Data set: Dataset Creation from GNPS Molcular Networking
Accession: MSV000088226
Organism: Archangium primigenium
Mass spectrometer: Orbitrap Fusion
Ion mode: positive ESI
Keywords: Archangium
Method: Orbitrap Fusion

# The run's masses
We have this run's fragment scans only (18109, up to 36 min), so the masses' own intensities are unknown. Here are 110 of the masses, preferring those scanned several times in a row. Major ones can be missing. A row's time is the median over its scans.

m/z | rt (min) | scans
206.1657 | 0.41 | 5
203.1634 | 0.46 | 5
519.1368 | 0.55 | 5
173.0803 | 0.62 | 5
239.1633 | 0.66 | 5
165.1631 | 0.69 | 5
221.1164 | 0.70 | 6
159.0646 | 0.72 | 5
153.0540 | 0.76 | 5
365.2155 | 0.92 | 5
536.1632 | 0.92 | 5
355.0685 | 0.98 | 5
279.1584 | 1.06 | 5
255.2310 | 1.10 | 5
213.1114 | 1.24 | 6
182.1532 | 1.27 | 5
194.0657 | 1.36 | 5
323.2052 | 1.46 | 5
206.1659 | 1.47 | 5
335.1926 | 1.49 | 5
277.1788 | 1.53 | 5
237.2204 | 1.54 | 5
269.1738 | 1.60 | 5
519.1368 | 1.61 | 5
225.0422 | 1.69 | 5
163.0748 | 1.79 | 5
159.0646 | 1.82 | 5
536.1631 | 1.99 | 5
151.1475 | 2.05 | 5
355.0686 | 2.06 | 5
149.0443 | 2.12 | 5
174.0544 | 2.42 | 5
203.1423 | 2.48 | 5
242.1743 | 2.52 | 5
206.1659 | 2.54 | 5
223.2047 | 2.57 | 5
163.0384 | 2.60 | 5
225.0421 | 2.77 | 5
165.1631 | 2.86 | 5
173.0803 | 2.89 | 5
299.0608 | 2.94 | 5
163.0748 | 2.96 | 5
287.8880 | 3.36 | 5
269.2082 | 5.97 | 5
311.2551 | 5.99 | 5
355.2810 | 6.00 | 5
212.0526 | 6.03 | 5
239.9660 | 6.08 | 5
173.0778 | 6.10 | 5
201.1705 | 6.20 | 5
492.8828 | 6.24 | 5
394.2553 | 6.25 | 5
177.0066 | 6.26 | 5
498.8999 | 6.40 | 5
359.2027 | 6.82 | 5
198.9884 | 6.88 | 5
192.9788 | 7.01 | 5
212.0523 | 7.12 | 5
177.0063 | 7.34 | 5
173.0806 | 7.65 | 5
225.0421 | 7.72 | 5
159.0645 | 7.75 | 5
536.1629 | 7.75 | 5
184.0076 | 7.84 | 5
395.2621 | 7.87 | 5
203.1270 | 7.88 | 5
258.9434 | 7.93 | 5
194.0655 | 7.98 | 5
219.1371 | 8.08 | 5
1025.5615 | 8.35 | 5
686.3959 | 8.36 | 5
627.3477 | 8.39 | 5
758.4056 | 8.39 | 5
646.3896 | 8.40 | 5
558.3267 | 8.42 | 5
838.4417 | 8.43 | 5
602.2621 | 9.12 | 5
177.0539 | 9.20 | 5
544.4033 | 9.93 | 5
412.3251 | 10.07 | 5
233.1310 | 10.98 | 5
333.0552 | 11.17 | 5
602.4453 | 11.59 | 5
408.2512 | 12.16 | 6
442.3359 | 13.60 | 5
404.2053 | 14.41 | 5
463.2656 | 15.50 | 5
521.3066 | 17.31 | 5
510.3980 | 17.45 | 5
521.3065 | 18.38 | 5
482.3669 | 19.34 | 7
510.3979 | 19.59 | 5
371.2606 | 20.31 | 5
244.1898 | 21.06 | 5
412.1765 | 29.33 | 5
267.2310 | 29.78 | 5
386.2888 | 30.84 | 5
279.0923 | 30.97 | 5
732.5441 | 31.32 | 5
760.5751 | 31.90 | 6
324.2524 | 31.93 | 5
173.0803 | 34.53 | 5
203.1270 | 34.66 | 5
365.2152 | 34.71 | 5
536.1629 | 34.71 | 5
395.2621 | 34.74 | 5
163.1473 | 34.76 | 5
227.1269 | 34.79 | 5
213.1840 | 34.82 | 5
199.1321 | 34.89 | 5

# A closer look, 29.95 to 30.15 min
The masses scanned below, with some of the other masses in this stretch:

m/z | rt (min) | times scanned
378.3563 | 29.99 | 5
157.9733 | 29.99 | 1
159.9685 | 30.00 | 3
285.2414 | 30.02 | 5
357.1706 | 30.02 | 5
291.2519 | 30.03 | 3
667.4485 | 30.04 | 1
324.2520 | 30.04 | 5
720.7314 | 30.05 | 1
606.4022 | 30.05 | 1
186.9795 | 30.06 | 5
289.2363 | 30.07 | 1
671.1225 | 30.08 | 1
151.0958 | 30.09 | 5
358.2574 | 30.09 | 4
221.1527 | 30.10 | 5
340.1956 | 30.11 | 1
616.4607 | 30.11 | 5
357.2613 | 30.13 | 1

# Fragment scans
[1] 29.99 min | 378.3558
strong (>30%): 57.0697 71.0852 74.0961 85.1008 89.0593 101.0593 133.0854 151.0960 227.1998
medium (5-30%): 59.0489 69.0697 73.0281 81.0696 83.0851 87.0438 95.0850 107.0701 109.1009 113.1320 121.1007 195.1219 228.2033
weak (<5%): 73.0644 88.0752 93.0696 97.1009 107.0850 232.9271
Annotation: Tentative composition C21H48NO4+.
Assigned peaks: m/z 57.0697 C4H9+; m/z 59.0489 C3H7O+; m/z 69.0697 C5H9+; m/z 71.0852 C5H11+; m/z 73.0281 C3H5O2+; m/z 73.0644 C4H9O+; m/z 81.0696 C6H9+; m/z 83.0851 C6H11+; m/z 85.1008 C6H13+; m/z 87.0438 C4H7O2+; m/z 93.0696 C7H9+; m/z 95.0850 C7H11+; m/z 97.1009 C7H13+; m/z 101.0593 C5H9O2+; m/z 107.0701 C4H11O3+; m/z 107.0850 C8H11+; m/z 109.1009 C8H13+; m/z 113.1320 C8H17+; m/z 121.1007 C9H13+; m/z 151.0960 C6H15O4+

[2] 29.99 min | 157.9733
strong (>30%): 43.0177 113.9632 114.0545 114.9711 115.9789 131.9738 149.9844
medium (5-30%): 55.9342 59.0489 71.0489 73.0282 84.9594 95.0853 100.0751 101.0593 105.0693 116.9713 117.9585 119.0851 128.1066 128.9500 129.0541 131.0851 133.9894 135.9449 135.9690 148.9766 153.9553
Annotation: Formula: undetermined. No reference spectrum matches.

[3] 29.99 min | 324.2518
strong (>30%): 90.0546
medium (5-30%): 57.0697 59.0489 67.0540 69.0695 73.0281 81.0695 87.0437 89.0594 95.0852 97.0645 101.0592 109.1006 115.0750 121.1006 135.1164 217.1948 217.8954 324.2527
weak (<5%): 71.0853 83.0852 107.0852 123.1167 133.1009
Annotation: Likely formula C19H33NO3 ([M+H]+, ion C19H34NO3+).
Assigned peaks: m/z 57.0697 C4H9+; m/z 59.0489 C3H7O+; m/z 67.0540 C5H7+; m/z 69.0695 C5H9+; m/z 71.0853 C5H11+; m/z 73.0281 C3H5O2+; m/z 81.0695 C6H9+; m/z 83.0852 C6H11+; m/z 87.0437 C4H7O2+; m/z 90.0546 C3H8NO2+; m/z 95.0852 C7H11+; m/z 97.0645 C6H9O+; m/z 101.0592 C5H9O2+; m/z 107.0852 C8H11+; m/z 109.1006 C8H13+; m/z 115.0750 C6H11O2+; m/z 121.1006 C9H13+; m/z 123.1167 C9H15+; m/z 135.1164 C10H15+; m/z 217.1948 C16H25+; m/z 324.2527 precursor

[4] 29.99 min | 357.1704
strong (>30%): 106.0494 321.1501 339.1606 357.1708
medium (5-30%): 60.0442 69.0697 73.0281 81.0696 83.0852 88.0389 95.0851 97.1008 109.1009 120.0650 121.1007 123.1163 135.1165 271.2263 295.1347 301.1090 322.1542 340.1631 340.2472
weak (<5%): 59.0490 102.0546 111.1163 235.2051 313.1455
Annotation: Neutral losses: H2O to 339.1606, 2 H2O to 321.1501. By mass alone: 135.1165 C10H15+, 123.1163 C9H15+, 121.1007 C9H13+, 120.0650 C4H10NO3+, 109.1009 C8H13+, 106.0494 C3H8NO3+, 97.1008 C7H13+, 95.0851 C7H11+, 88.0389 C3H6NO2+, 83.0852 C6H11+, 81.0696 C6H9+, 73.0281 C3H5O2+, 69.0697 C5H9+, 60.0442 C2H6NO+. Formula: undetermined. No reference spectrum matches.

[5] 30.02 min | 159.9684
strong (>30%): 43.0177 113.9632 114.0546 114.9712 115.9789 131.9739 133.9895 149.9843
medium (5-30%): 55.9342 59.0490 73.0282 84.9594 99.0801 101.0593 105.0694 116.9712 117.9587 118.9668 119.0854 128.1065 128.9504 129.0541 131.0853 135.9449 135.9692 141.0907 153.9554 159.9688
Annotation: Reads as iron adduct ion (FeC3H6NO3+).

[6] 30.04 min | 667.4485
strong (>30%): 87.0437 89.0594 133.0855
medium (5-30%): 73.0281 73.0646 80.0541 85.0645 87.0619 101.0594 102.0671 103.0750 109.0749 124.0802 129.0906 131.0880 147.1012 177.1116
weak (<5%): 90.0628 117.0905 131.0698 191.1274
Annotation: By mass alone: 147.1012 C7H15O3+, 129.0906 C7H13O2+, 103.0750 C5H11O2+, 101.0594 C5H9O2+, 89.0594 C4H9O2+, 87.0437 C4H7O2+, 85.0645 C5H9O+, 73.0646 C4H9O+, 73.0281 C3H5O2+. Often a marker: 89.0594 (polyethylene glycol unit); isomers are possible. Ranked ion formulas (unconfirmed): C36H63N2O9+, score 0.09. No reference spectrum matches.

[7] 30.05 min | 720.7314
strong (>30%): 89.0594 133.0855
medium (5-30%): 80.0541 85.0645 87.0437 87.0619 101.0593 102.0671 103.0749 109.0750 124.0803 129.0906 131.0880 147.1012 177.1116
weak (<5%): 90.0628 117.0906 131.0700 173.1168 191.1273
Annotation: By mass alone: 147.1012 C7H15O3+, 129.0906 C7H13O2+, 103.0749 C5H11O2+, 101.0593 C5H9O2+, 89.0594 C4H9O2+, 87.0437 C4H7O2+, 85.0645 C5H9O+. Often a marker: 89.0594 (polyethylene glycol unit); isomers are possible. Formula: undetermined. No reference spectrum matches.

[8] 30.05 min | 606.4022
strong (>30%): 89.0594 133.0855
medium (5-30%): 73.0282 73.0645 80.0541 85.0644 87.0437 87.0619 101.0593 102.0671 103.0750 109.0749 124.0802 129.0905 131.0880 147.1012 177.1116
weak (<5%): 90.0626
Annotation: By mass alone: 147.1012 C7H15O3+, 129.0905 C7H13O2+, 103.0750 C5H11O2+, 101.0593 C5H9O2+, 89.0594 C4H9O2+, 87.0437 C4H7O2+, 85.0644 C5H9O+, 73.0645 C4H9O+, 73.0282 C3H5O2+. Often a marker: 89.0594 (polyethylene glycol unit); isomers are possible. Formula: undetermined. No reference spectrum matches.

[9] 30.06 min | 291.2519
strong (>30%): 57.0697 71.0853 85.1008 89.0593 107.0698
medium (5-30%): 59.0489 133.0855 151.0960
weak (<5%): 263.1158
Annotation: Tentatively 2-[2-(2-decoxyethoxy)ethoxy]ethanol, CCCCCCCCCCOCCOCCOCCO or a related isomer (C16H34O4, [M+H]+). Likely class: Organooxygen compounds.
Assigned peaks: m/z 57.0697 C4H9+; m/z 59.0489 C3H7O+; m/z 71.0853 C5H11+; m/z 85.1008 C6H13+; m/z 107.0698 C4H11O3+; m/z 151.0960 C6H15O4+

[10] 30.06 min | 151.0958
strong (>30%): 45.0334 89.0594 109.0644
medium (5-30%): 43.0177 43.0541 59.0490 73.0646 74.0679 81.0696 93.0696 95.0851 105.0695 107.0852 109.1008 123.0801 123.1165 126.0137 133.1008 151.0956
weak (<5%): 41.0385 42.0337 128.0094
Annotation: Likely formula C6H14O4 ([M+H]+, ion C6H15O4+).

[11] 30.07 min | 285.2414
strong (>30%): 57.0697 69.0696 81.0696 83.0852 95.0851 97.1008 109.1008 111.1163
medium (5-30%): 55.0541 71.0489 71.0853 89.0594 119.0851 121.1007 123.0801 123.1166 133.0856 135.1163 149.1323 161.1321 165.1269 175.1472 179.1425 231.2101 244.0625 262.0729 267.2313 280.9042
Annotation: The ion is C17H33O3+.
Assigned peaks: m/z 55.0541 C4H7+; m/z 57.0697 C4H9+; m/z 69.0696 C5H9+; m/z 71.0489 C4H7O+; m/z 71.0853 C5H11+; m/z 81.0696 C6H9+; m/z 83.0852 C6H11+; m/z 95.0851 C7H11+; m/z 97.1008 C7H13+; m/z 109.1008 C8H13+; m/z 111.1163 C8H15+; m/z 119.0851 C9H11+; m/z 121.1007 C9H13+; m/z 123.0801 C8H11O+; m/z 123.1166 C9H15+; m/z 135.1163 C10H15+; m/z 149.1323 C11H17+; m/z 231.2101 C17H27+ (3 H2O lost); m/z 267.2313 C17H31O2+ (H2O lost)

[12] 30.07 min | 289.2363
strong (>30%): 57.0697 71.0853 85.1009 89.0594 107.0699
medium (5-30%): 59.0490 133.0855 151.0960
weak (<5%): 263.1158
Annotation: Likely formula C16H32O4 ([M+H]+, ion C16H33O4+).
Assigned peaks: m/z 57.0697 C4H9+; m/z 59.0490 C3H7O+; m/z 71.0853 C5H11+; m/z 85.1009 C6H13+; m/z 107.0699 C4H11O3+; m/z 151.0960 C6H15O4+
Chance of each structure: CCCCCCCCOCCOCCOCCOCCO as [M+H-H2O]+: 17%; CCCCCCCCC=COCCOCCOCCO as [M+H]+ (in silico): 12%; other: 71%

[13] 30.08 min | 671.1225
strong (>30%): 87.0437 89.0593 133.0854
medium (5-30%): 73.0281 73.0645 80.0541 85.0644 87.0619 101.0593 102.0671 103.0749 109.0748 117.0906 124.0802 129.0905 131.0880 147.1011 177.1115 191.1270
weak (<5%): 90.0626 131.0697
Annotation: Ranked ion formulas (unconfirmed): C31H27O17+, score 0.81. Top candidate: [M+H]+ of C31H26O17. Assuming C31H27O17+: assigned ions: 147.1011 C7H15O3+, 131.0697 C6H11O3+, 129.0905 C7H13O2+, 117.0906 C6H13O2+, 103.0749 C5H11O2+, 101.0593 C5H9O2+, 89.0593 C4H9O2+, 87.0437 C4H7O2+, 85.0644 C5H9O+, 73.0645 C4H9O+, 73.0281 C3H5O2+. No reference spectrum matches.

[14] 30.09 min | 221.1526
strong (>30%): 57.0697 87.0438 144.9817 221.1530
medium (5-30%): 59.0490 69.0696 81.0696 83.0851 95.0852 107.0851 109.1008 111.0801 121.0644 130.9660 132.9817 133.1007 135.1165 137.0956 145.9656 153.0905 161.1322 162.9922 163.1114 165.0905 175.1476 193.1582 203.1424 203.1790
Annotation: Likely formula C14H20O2 ([M+H]+, ion C14H21O2+).
Assigned peaks: m/z 57.0697 C4H9+; m/z 59.0490 C3H7O+; m/z 69.0696 C5H9+; m/z 81.0696 C6H9+; m/z 83.0851 C6H11+; m/z 87.0438 C4H7O2+; m/z 95.0852 C7H11+; m/z 107.0851 C8H11+; m/z 109.1008 C8H13+; m/z 111.0801 C7H11O+; m/z 121.0644 C8H9O+; m/z 135.1165 C10H15+ (C4H6O2 lost); m/z 137.0956 C9H13O+ (C5H8O lost); m/z 153.0905 C9H13O2+ (C5H8 lost); m/z 161.1322 C12H17+ (C2H4O2 lost); m/z 163.1114 C11H15O+ (C3H6O lost); m/z 165.0905 C10H13O2+ (C4H8 lost); m/z 175.1476 C13H19+ (CH2O2 lost); m/z 193.1582 C13H21O+ (CO lost); m/z 203.1424 C14H19O+ (H2O lost); m/z 221.1530 precursor

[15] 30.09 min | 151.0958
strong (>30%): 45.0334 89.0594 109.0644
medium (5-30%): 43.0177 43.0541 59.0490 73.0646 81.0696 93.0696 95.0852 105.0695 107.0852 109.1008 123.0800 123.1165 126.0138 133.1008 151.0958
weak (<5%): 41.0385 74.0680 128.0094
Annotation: Likely formula C6H14O4 ([M+H]+, ion C6H15O4+).
Assigned peaks: m/z 41.0385 C3H5+; m/z 43.0177 C2H3O+; m/z 43.0541 C3H7+; m/z 45.0334 C2H5O+; m/z 59.0490 C3H7O+ (C3H8O3 lost); m/z 73.0646 C4H9O+ (C2H6O3 lost); m/z 89.0594 C4H9O2+ (C2H6O2 lost); m/z 151.0958 precursor
Chance of each structure for C6H14O4 [M+H]+: Triethylene glycol, OCCOCCOCCO: 29%; other: 71%

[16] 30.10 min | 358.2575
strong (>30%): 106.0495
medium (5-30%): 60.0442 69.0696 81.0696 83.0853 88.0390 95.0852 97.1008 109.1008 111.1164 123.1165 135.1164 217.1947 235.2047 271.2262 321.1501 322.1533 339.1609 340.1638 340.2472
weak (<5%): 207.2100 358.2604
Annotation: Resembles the [M+H]+ spectrum of 3-hydroxylauroyl serine (CCCCCCCCCC(O)CC(=O)NC(CO)C(=O)O, m/z 304.2118); the precursor differs by +C4H6. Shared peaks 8, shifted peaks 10. Formula C19H35NO5, [M+H]+. The link is tentative.
Assigned peaks: m/z 60.0442 C2H6NO+; m/z 69.0696 C5H9+; m/z 81.0696 C6H9+; m/z 83.0853 C6H11+; m/z 88.0390 C3H6NO2+; m/z 95.0852 C7H11+; m/z 97.1008 C7H13+; m/z 106.0495 C3H8NO3+; m/z 109.1008 C8H13+; m/z 111.1164 C8H15+; m/z 123.1165 C9H15+; m/z 135.1164 C10H15+; m/z 217.1947 C16H25+; m/z 235.2047 C16H27O+; m/z 340.2472 C19H34NO4+ (H2O lost); m/z 358.2604 precursor

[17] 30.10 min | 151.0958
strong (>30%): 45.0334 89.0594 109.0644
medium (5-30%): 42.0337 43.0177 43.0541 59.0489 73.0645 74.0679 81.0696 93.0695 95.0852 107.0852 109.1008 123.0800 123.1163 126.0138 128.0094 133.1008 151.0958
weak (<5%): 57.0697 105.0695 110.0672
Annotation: Likely formula C6H14O4 ([M+H]+, ion C6H15O4+).
Assigned peaks: m/z 43.0177 C2H3O+; m/z 43.0541 C3H7+; m/z 45.0334 C2H5O+; m/z 57.0697 C4H9+ (C2H6O4 lost); m/z 59.0489 C3H7O+ (C3H8O3 lost); m/z 73.0645 C4H9O+ (C2H6O3 lost); m/z 89.0594 C4H9O2+ (C2H6O2 lost); m/z 151.0958 precursor
Chance of each structure for C6H14O4 [M+H]+: Triethylene glycol, OCCOCCOCCO: 29%; other: 71%

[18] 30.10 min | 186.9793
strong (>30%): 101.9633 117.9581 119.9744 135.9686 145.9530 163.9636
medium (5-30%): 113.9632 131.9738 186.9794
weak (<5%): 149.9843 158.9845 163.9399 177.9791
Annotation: Likely inorganic or metal-containing ion.

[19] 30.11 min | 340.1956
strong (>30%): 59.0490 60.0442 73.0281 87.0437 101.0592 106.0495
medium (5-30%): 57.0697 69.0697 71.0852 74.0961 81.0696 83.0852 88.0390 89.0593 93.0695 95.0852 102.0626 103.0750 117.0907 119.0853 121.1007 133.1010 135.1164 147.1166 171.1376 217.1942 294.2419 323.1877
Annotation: The ion is C14H30NO8+. A better scan would help confirm this.
Assigned peaks: m/z 57.0697 C4H9+; m/z 59.0490 C3H7O+; m/z 69.0697 C5H9+; m/z 71.0852 C5H11+; m/z 73.0281 C3H5O2+; m/z 81.0696 C6H9+; m/z 83.0852 C6H11+; m/z 87.0437 C4H7O2+; m/z 89.0593 C4H9O2+; m/z 93.0695 C7H9+; m/z 95.0852 C7H11+; m/z 101.0592 C5H9O2+; m/z 103.0750 C5H11O2+; m/z 117.0907 C6H13O2+; m/z 119.0853 C9H11+; m/z 121.1007 C9H13+; m/z 135.1164 C10H15+; m/z 147.1166 C11H15+; m/z 171.1376 C10H19O2+

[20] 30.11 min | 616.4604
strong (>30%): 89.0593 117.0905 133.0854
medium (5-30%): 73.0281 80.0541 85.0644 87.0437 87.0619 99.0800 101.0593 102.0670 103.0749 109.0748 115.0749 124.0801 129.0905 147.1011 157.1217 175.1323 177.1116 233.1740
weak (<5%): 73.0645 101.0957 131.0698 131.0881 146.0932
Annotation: Likely formula C30H62O11 ([M+NH4]+, ion C30H66NO11+).
Assigned peaks: m/z 73.0281 C3H5O2+; m/z 73.0645 C4H9O+; m/z 85.0644 C5H9O+; m/z 87.0437 C4H7O2+; m/z 89.0593 C4H9O2+; m/z 99.0800 C6H11O+; m/z 101.0593 C5H9O2+; m/z 101.0957 C6H13O+; m/z 103.0749 C5H11O2+; m/z 115.0749 C6H11O2+; m/z 117.0905 C6H13O2+; m/z 129.0905 C7H13O2+; m/z 131.0698 C6H11O3+; m/z 147.1011 C7H15O3+; m/z 157.1217 C9H17O2+; m/z 175.1323 C9H19O3+; m/z 177.1116 C8H17O4+; m/z 233.1740 C12H25O4+

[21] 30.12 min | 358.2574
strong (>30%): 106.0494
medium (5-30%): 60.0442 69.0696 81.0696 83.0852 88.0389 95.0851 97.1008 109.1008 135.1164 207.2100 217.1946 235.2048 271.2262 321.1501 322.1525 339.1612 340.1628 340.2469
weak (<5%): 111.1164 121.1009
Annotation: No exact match. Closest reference: 3-hydroxylauroyl serine, CCCCCCCCCC(O)CC(=O)NC(CO)C(=O)O ([M+H]+ 304.2118), shifted by +54.0470 (+C4H6). (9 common, 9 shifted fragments) So [M+H]+ of C19H35NO5. The scaffold is a hypothesis.
Assigned peaks: m/z 60.0442 C2H6NO+; m/z 69.0696 C5H9+; m/z 81.0696 C6H9+; m/z 83.0852 C6H11+; m/z 88.0389 C3H6NO2+; m/z 95.0851 C7H11+; m/z 97.1008 C7H13+; m/z 106.0494 C3H8NO3+; m/z 109.1008 C8H13+; m/z 111.1164 C8H15+; m/z 121.1009 C9H13+; m/z 135.1164 C10H15+; m/z 217.1946 C16H25+; m/z 235.2048 C16H27O+; m/z 340.2469 C19H34NO4+ (H2O lost)

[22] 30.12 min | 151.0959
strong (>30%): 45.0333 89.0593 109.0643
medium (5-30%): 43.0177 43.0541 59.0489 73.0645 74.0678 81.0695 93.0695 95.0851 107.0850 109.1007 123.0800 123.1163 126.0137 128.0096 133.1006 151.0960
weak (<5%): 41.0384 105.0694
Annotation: Likely formula C6H14O4 ([M+H]+, ion C6H15O4+).
Assigned peaks: m/z 41.0384 C3H5+; m/z 43.0177 C2H3O+; m/z 43.0541 C3H7+; m/z 45.0333 C2H5O+; m/z 59.0489 C3H7O+ (C3H8O3 lost); m/z 73.0645 C4H9O+ (C2H6O3 lost); m/z 89.0593 C4H9O2+ (C2H6O2 lost); m/z 151.0960 precursor
Chance of each structure for C6H14O4 [M+H]+: Triethylene glycol, OCCOCCOCCO: 29%; other: 71%

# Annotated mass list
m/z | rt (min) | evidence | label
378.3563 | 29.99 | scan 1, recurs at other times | tentatively C21H48NO4+ (perhaps background, or a peak's tail)
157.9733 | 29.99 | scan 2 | not assigned
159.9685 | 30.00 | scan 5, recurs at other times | probably an iron adduct ion (perhaps background, or a peak's tail)
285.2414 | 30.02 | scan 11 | C17H33O3+
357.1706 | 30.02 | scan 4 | not assigned
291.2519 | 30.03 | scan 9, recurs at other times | tentatively 2-[2-(2-decoxyethoxy)ethoxy]ethanol or an isomer, C16H34O4 [M+H]+, usually a lab contaminant (perhaps background, or a peak's tail)
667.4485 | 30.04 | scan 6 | not assigned
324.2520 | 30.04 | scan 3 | probably C19H33NO3 [M+H]+
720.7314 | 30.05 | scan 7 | not assigned
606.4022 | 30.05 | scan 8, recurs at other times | not assigned (perhaps background, or a peak's tail)
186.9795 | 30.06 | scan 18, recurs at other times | probably an inorganic or metal-containing ion (perhaps background, or a peak's tail)
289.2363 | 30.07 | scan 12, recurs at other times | probably C16H32O4 [M+H]+ (perhaps background, or a peak's tail)
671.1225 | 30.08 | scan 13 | not assigned
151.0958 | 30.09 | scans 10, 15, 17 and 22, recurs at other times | probably C6H14O4 [M+H]+ (perhaps background, or a peak's tail)
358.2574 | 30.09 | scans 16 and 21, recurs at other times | probably C19H35NO5 [M+H]+ (perhaps background, or a peak's tail)
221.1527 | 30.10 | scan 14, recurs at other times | probably C14H20O2 [M+H]+ (perhaps background, or a peak's tail)
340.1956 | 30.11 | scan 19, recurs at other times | probably C14H30NO8+ (perhaps background, or a peak's tail)
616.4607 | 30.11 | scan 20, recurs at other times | probably C30H62O11 [M+NH4]+ (perhaps background, or a peak's tail)
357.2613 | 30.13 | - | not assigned